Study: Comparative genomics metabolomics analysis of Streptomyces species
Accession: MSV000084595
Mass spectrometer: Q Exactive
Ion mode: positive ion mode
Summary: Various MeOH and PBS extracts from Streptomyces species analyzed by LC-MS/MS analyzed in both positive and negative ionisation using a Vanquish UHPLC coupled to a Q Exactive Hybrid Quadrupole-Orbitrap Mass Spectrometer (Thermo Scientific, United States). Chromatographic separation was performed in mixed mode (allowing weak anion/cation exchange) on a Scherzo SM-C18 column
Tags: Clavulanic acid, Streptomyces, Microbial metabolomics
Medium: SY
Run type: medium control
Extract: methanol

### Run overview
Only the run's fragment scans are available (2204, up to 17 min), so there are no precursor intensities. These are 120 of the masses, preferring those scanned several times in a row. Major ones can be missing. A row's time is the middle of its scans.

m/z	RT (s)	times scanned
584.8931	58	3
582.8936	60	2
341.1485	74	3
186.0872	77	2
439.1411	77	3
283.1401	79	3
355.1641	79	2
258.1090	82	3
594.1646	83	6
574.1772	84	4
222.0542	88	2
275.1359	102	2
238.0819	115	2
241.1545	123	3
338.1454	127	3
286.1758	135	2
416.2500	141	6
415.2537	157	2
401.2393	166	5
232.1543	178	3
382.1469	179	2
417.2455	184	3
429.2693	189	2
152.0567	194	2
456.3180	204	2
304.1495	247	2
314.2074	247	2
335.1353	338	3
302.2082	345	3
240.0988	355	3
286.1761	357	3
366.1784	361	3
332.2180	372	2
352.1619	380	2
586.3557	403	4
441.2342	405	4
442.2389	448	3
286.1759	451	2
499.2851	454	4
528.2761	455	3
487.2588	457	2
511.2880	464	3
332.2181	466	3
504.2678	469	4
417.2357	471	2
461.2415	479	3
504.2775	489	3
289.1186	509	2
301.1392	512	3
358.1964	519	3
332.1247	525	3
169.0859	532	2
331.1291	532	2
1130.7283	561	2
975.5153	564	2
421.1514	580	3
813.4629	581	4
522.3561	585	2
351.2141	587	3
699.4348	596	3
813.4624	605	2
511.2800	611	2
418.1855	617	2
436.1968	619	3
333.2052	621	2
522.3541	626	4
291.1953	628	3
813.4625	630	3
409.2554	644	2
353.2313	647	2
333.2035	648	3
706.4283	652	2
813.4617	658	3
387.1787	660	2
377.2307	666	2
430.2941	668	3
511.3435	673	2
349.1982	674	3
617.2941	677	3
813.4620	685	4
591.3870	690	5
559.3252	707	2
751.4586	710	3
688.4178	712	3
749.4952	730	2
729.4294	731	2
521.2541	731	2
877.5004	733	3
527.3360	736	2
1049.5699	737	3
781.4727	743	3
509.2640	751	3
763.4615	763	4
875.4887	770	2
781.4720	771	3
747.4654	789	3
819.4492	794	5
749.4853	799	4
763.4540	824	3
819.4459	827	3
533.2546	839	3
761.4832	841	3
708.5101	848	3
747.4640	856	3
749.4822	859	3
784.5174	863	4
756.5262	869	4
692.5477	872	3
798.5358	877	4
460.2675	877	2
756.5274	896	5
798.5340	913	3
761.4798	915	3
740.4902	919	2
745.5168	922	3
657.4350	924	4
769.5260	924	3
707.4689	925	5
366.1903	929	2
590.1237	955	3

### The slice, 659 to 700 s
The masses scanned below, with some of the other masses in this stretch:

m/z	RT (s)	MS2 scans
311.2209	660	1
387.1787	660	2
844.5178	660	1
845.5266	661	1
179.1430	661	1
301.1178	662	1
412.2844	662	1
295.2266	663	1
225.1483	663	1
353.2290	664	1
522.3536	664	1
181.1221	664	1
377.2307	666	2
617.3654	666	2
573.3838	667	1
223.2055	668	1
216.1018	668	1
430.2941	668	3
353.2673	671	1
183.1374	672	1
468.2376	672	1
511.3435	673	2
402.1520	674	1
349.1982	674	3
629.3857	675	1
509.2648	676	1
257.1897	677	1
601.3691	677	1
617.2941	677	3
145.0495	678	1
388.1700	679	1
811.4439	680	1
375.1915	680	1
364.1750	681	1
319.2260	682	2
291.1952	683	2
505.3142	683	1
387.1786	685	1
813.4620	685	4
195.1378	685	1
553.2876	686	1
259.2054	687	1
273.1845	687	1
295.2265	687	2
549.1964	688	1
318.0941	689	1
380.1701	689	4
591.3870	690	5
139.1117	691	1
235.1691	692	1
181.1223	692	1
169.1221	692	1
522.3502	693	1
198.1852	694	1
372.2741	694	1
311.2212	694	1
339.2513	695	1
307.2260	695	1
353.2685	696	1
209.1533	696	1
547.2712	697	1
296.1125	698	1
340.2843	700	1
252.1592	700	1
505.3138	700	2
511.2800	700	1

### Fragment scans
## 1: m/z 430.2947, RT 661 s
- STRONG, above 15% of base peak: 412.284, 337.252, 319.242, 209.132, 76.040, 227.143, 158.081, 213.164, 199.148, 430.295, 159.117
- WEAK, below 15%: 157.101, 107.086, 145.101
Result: Composition C26H40NO4+; not identified further. Estimated probability 1.00. Likely class: Steroids and steroid derivatives.
Peak formulas, by exact mass: 76.040 = C2H6NO2+; 107.086 = C8H11+; 145.101 = C11H13+; 157.101 = C12H13+; 158.081 = C7H12NO3+; 159.117 = C12H15+; 199.148 = C15H19+; 209.132 = C16H17+; 213.164 = C16H21+; 227.143 = C16H19O+; 319.242 = C24H31+; 337.252 = C24H33O+ (C2H7NO3 lost); 412.284 = C26H38NO3+ (H2O lost); 430.295 = precursor

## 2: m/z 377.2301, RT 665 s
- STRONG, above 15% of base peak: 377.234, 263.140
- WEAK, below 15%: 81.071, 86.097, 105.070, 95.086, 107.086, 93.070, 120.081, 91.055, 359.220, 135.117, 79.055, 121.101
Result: Losses from the precursor: H2O to 359.220. By mass alone: 135.117 C10H15+, 121.101 C9H13+, 120.081 C8H10N+, 107.086 C8H11+, 105.070 C8H9+, 95.086 C7H11+, 93.070 C7H9+, 91.055 C7H7+, 86.097 C5H12N+, 81.071 C6H9+, 79.055 C6H7+. Possible markers: 120.081 (phenylalanine immonium), 91.055 (benzyl or tropylium).

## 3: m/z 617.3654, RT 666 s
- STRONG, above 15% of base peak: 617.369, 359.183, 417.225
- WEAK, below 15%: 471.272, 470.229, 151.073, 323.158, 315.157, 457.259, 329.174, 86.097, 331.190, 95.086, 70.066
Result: Ion formula probably C33H54NaO9+. Estimated probability 0.59.
Peak formulas, by exact mass: 95.086 = C7H11+; 151.073 = C7H12NaO2+; 315.157 = C17H24NaO4+; 329.174 = C18H26NaO4+; 359.183 = C19H28NaO5+; 417.225 = C22H34NaO6+; 471.272 = C26H40NaO6+; 617.369 = precursor

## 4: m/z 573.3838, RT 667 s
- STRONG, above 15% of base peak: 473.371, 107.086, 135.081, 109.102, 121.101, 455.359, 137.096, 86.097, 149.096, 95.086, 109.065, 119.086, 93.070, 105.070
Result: By mass alone: 149.096 C10H13O+, 137.096 C9H13O+, 135.081 C9H11O+, 121.101 C9H13+, 119.086 C9H11+, 109.102 C8H13+, 109.065 C7H9O+, 107.086 C8H11+, 105.070 C8H9+, 95.086 C7H11+, 93.070 C7H9+, 86.097 C5H12N+. Possible markers: 86.097 (leucine or isoleucine immonium).

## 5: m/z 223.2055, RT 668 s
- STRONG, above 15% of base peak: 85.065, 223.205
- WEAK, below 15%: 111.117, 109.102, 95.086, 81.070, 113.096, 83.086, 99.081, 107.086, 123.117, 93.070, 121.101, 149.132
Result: Composition C15H27O+; not identified further. Estimated probability 1.00.
Peak formulas, by exact mass: 81.070 = C6H9+; 83.086 = C6H11+; 85.065 = C5H9O+; 93.070 = C7H9+; 95.086 = C7H11+; 99.081 = C6H11O+; 107.086 = C8H11+; 109.102 = C8H13+; 111.117 = C8H15+; 113.096 = C7H13O+; 123.117 = C9H15+; 223.205 = precursor

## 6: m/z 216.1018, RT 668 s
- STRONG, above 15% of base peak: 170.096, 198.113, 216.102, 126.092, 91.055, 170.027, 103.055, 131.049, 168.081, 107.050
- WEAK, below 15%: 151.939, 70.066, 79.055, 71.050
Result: Ion C13H14NO2+, likely [M+H]+ of C13H13NO2; structure open. This spectrum alone may not be enough to confirm it. Estimated probability 0.70.
Chance of each structure for C13H13NO2 [M+H]+: 3-phenyl-2-pyrrolylpropanoic acid, O=C(O)C(Cc1ccccc1)n1cccc1 (0.51); not listed (0.49)
Peak formulas, by exact mass: 70.066 = C4H8N+; 71.050 = C4H7O+; 79.055 = C6H7+; 91.055 = C7H7+; 103.055 = C8H7+; 107.050 = C7H7O+; 131.049 = C9H7O+ (C4H7NO lost); 168.081 = C12H10N+ (CH4O2 lost); 170.096 = C12H12N+ (CH2O2 lost); 216.102 = precursor

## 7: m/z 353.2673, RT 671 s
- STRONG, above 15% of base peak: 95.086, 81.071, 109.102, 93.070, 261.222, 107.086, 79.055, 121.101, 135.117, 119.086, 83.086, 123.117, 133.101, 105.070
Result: By mass alone: 135.117 C10H15+, 133.101 C10H13+, 123.117 C9H15+, 121.101 C9H13+, 119.086 C9H11+, 109.102 C8H13+, 107.086 C8H11+, 105.070 C8H9+, 95.086 C7H11+, 93.070 C7H9+, 83.086 C6H11+, 81.071 C6H9+, 79.055 C6H7+.

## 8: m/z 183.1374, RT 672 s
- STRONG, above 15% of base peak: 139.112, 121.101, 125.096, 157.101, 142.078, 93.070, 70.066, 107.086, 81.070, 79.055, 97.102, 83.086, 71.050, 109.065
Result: By mass alone: 139.112 C9H15O+, 125.096 C8H13O+, 121.101 C9H13+, 109.065 C7H9O+, 107.086 C8H11+, 97.102 C7H13+, 93.070 C7H9+, 83.086 C6H11+, 81.070 C6H9+, 79.055 C6H7+, 71.050 C4H7O+.

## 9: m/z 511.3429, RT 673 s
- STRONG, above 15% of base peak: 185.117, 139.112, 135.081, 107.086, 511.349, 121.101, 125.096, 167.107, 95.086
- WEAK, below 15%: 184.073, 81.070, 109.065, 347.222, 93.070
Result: By mass alone: 139.112 C9H15O+, 135.081 C9H11O+, 125.096 C8H13O+, 121.101 C9H13+, 109.065 C7H9O+, 107.086 C8H11+, 95.086 C7H11+, 93.070 C7H9+, 81.070 C6H9+.

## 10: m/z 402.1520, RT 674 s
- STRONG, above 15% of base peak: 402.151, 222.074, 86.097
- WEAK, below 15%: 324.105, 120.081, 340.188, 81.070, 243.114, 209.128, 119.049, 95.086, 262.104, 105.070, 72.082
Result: Ion formula probably C19H25NNaO7+. Another ion of the same compound would help confirm this. Estimated probability 0.72.
Peak formulas, by exact mass: 72.082 = C4H10N+; 81.070 = C6H9+; 86.097 = C5H12N+; 95.086 = C7H11+; 105.070 = C8H9+; 119.049 = C8H7O+; 120.081 = C8H10N+; 222.074 = C9H13NNaO4+; 262.104 = C12H17NNaO4+; 324.105 = C13H19NNaO7+ (C6H6 lost); 402.151 = precursor

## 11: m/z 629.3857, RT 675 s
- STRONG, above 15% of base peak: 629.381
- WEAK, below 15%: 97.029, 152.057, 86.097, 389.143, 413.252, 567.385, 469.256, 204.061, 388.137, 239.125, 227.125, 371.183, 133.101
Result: By mass alone: 133.101 C10H13+, 97.029 C5H5O2+, 86.097 C5H12N+. Possible markers: 86.097 (leucine or isoleucine immonium).

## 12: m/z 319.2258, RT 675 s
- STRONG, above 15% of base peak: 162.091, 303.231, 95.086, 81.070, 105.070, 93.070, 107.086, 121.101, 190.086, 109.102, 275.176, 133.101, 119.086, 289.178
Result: By mass alone: 133.101 C10H13+, 121.101 C9H13+, 119.086 C9H11+, 109.102 C8H13+, 107.086 C8H11+, 105.070 C8H9+, 95.086 C7H11+, 93.070 C7H9+, 81.070 C6H9+.

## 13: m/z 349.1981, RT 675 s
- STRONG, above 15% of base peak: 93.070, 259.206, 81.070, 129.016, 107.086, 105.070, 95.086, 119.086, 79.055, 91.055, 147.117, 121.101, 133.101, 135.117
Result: By mass alone: 147.117 C11H15+, 135.117 C10H15+, 133.101 C10H13+, 121.101 C9H13+, 119.086 C9H11+, 107.086 C8H11+, 105.070 C8H9+, 95.086 C7H11+, 93.070 C7H9+, 91.055 C7H7+, 81.070 C6H9+, 79.055 C6H7+. Possible markers: 91.055 (benzyl or tropylium).

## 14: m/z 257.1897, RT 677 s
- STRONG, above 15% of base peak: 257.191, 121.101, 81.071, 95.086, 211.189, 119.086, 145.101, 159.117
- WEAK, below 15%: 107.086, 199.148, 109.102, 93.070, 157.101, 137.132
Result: By mass alone: 159.117 C12H15+, 157.101 C12H13+, 145.101 C11H13+, 137.132 C10H17+, 121.101 C9H13+, 119.086 C9H11+, 109.102 C8H13+, 107.086 C8H11+, 95.086 C7H11+, 93.070 C7H9+, 81.071 C6H9+.

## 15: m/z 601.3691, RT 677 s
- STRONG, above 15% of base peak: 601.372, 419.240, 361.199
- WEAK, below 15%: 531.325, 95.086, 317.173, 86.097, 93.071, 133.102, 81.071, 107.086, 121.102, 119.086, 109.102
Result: Ion C33H54NaO8+, likely [M+Na]+ of C33H54O8; structure open. Estimated probability 0.78.
Peak formulas, by exact mass: 93.071 = C7H9+; 95.086 = C7H11+; 133.102 = C10H13+; 317.173 = C17H26NaO4+; 361.199 = C19H30NaO5+; 419.240 = C22H36NaO6+; 601.372 = precursor

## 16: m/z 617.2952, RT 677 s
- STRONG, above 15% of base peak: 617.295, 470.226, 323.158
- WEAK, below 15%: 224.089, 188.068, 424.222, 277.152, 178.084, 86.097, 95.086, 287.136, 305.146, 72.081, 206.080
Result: Ion C32H42N4NaO7+, likely [M+Na]+ of C32H42N4O7; structure open. Estimated probability 0.98.
Peak formulas, by exact mass: 72.081 = C4H10N+; 86.097 = C5H12N+; 95.086 = C7H11+; 178.084 = C8H13NNaO2+; 188.068 = C9H11NNaO2+; 224.089 = C9H15NNaO4+; 305.146 = C11H21N4O6+; 424.222 = C22H31N3NaO4+; 470.226 = C23H33N3NaO6+; 617.295 = precursor

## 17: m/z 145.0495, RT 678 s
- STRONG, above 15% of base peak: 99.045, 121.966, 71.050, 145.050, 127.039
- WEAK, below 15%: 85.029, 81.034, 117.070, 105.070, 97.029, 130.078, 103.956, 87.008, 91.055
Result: Composition C6H9O4+; not identified further. Estimated probability 1.00.
Peak formulas, by exact mass: 71.050 = C4H7O+ (C2H2O3 lost); 81.034 = C5H5O+ (CH2O2 + H2O lost); 85.029 = C4H5O2+ (C2H4O2 lost); 97.029 = C5H5O2+ (CH4O2 lost); 99.045 = C5H7O2+ (CH2O2 lost); 127.039 = C6H7O3+ (H2O lost); 145.050 = precursor

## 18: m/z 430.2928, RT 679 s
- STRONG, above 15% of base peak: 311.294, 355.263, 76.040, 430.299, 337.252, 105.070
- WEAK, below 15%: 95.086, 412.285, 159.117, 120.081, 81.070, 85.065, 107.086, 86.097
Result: Tentative formulas, best first: C24H41NNaO4+ 0.09. By mass alone: 159.117 C12H15+, 120.081 C8H10N+, 107.086 C8H11+, 105.070 C8H9+, 95.086 C7H11+, 86.097 C5H12N+, 85.065 C5H9O+, 81.070 C6H9+, 76.040 C2H6NO2+.

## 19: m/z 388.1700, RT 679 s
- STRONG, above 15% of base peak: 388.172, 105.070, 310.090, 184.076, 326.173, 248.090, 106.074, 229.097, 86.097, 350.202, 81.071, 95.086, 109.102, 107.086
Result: By mass alone: 109.102 C8H13+, 107.086 C8H11+, 105.070 C8H9+, 95.086 C7H11+, 86.097 C5H12N+, 81.071 C6H9+.

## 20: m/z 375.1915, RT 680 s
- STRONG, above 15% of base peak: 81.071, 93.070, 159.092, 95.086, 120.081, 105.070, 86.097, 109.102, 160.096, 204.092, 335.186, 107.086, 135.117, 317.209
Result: By mass alone: 159.092 C10H11N2+, 135.117 C10H15+, 120.081 C8H10N+, 109.102 C8H13+, 107.086 C8H11+, 105.070 C8H9+, 95.086 C7H11+, 93.070 C7H9+, 86.097 C5H12N+, 81.071 C6H9+. Possible markers: 159.092 (tryptophan immonium), 120.081 (phenylalanine immonium).

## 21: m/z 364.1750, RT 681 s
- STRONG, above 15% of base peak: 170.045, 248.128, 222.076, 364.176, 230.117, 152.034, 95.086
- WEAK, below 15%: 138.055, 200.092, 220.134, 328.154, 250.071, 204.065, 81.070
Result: Ion C19H26NO6+, likely [M+H]+ of C19H25NO6; structure open. Estimated probability 0.93.
Peak formulas, by exact mass: 81.070 = C6H9+; 95.086 = C7H11+; 138.055 = C7H8NO2+; 152.034 = C7H6NO3+; 170.045 = C7H8NO4+; 200.092 = C9H14NO4+; 204.065 = C11H10NO3+; 220.134 = C13H18NO2+; 222.076 = C11H12NO4+; 230.117 = C14H16NO2+; 248.128 = C14H18NO3+; 250.071 = C12H12NO5+; 328.154 = C19H22NO4+ (2 H2O lost); 364.176 = precursor

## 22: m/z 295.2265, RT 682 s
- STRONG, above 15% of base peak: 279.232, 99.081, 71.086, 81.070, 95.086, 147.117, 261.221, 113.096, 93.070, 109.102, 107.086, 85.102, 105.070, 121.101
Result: Ion C18H31O3+; neutral C18H30O3, RDBE 4; structure open.
Peak formulas, by exact mass: 71.086 = C5H11+; 81.070 = C6H9+; 85.102 = C6H13+; 93.070 = C7H9+; 95.086 = C7H11+; 99.081 = C6H11O+; 105.070 = C8H9+; 107.086 = C8H11+; 109.102 = C8H13+; 113.096 = C7H13O+; 121.101 = C9H13+; 147.117 = C11H15+

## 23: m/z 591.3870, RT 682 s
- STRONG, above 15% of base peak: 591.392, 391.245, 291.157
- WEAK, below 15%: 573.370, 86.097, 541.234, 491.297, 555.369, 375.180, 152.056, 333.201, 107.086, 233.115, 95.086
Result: Losses from the precursor: 2 H2O to 555.369. By mass alone: 107.086 C8H11+, 95.086 C7H11+, 86.097 C5H12N+. Possible markers: 86.097 (leucine or isoleucine immonium).

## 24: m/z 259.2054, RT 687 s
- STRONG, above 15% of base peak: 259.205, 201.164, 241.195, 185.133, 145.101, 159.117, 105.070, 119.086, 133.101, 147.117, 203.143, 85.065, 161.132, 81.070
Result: Composition C18H27O+; not identified further. Estimated probability 1.00.
Peak formulas, by exact mass: 81.070 = C6H9+; 85.065 = C5H9O+; 105.070 = C8H9+; 119.086 = C9H11+; 133.101 = C10H13+; 145.101 = C11H13+; 147.117 = C11H15+; 159.117 = C12H15+; 161.132 = C12H17+ (C6H10O lost); 185.133 = C14H17+ (C4H10O lost); 201.164 = C15H21+ (C3H6O lost); 203.143 = C14H19O+ (C4H8 lost); 241.195 = C18H25+ (H2O lost); 259.205 = precursor

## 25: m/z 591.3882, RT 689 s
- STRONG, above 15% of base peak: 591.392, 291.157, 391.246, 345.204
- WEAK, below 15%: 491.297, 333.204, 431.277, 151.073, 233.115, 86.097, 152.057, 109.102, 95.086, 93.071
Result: By mass alone: 109.102 C8H13+, 95.086 C7H11+, 93.071 C7H9+, 86.097 C5H12N+. Possible markers: 86.097 (leucine or isoleucine immonium).

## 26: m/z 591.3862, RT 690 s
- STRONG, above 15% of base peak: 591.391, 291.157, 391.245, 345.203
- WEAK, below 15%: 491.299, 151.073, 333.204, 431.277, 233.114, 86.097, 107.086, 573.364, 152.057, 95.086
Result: By mass alone: 107.086 C8H11+, 95.086 C7H11+, 86.097 C5H12N+. Possible markers: 86.097 (leucine or isoleucine immonium).

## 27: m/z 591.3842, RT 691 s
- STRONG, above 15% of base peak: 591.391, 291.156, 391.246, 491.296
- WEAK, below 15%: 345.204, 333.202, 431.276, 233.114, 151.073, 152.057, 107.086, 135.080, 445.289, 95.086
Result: By mass alone: 107.086 C8H11+, 95.086 C7H11+.

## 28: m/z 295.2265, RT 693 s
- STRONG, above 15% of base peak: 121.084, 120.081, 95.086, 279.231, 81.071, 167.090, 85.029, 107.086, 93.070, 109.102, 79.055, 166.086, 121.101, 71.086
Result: By mass alone: 121.101 C9H13+, 109.102 C8H13+, 107.086 C8H11+, 95.086 C7H11+, 93.070 C7H9+, 85.029 C4H5O2+, 81.071 C6H9+, 79.055 C6H7+, 71.086 C5H11+.

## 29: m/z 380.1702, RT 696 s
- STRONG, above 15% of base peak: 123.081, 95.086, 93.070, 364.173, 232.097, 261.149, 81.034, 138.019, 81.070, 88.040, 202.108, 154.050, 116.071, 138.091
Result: Composition C19H26NO7+; not identified further. Estimated probability 0.98.
Peak formulas, by exact mass: 81.034 = C5H5O+; 81.070 = C6H9+; 88.040 = C3H6NO2+; 93.070 = C7H9+; 95.086 = C7H11+; 116.071 = C5H10NO2+; 123.081 = C8H11O+; 138.019 = C6H4NO3+; 138.091 = C8H12NO+; 154.050 = C7H8NO3+; 202.108 = C9H16NO4+; 232.097 = C13H14NO3+; 261.149 = C16H21O3+

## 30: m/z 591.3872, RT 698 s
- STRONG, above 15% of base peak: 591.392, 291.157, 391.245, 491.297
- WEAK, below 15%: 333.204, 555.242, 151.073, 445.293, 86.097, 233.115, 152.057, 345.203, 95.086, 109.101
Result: By mass alone: 109.101 C8H13+, 95.086 C7H11+, 86.097 C5H12N+. Possible markers: 86.097 (leucine or isoleucine immonium).

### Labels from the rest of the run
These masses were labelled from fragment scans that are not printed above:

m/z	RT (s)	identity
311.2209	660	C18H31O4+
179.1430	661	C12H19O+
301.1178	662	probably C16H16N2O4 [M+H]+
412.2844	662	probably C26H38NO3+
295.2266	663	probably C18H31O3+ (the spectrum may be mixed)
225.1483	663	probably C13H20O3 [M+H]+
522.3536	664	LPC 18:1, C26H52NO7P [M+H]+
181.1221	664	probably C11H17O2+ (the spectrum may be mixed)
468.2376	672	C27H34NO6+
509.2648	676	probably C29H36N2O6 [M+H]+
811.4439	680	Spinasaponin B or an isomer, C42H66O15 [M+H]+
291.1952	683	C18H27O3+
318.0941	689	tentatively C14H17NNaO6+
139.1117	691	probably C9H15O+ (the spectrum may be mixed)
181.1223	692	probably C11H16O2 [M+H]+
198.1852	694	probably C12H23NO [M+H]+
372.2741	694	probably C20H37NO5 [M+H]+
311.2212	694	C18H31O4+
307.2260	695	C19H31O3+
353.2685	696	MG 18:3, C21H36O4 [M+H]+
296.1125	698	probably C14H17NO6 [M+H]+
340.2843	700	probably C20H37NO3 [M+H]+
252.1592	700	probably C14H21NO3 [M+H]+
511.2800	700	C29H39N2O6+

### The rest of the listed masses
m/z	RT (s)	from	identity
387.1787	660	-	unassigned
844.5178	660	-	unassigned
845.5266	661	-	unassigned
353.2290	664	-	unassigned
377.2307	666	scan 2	unassigned
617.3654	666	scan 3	tentatively C33H54NaO9+
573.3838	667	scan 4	unassigned
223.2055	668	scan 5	C15H27O+
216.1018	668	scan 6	probably C13H13NO2 [M+H]+
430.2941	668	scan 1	C26H40NO4+
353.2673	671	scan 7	unassigned
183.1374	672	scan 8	unassigned
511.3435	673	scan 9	unassigned
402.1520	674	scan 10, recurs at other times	tentatively C19H25NNaO7+ (perhaps background, or a peak's tail)
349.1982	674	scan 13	unassigned
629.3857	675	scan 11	unassigned
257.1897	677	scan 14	unassigned
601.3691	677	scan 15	probably C33H54O8 [M+Na]+
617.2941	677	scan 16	probably C32H42N4O7 [M+Na]+
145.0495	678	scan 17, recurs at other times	C6H9O4+ (perhaps background, or a peak's tail)
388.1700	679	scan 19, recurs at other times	unassigned (perhaps background, or a peak's tail)
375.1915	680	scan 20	unassigned
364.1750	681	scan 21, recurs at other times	probably C19H25NO6 [M+H]+ (perhaps background, or a peak's tail)
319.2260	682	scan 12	unassigned
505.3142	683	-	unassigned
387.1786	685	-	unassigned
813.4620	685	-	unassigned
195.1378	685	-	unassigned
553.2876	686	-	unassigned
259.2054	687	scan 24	C18H27O+
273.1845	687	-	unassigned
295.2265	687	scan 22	C18H31O3+
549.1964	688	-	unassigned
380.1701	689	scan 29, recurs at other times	C19H26NO7+ (perhaps background, or a peak's tail)
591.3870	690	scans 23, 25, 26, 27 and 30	unassigned
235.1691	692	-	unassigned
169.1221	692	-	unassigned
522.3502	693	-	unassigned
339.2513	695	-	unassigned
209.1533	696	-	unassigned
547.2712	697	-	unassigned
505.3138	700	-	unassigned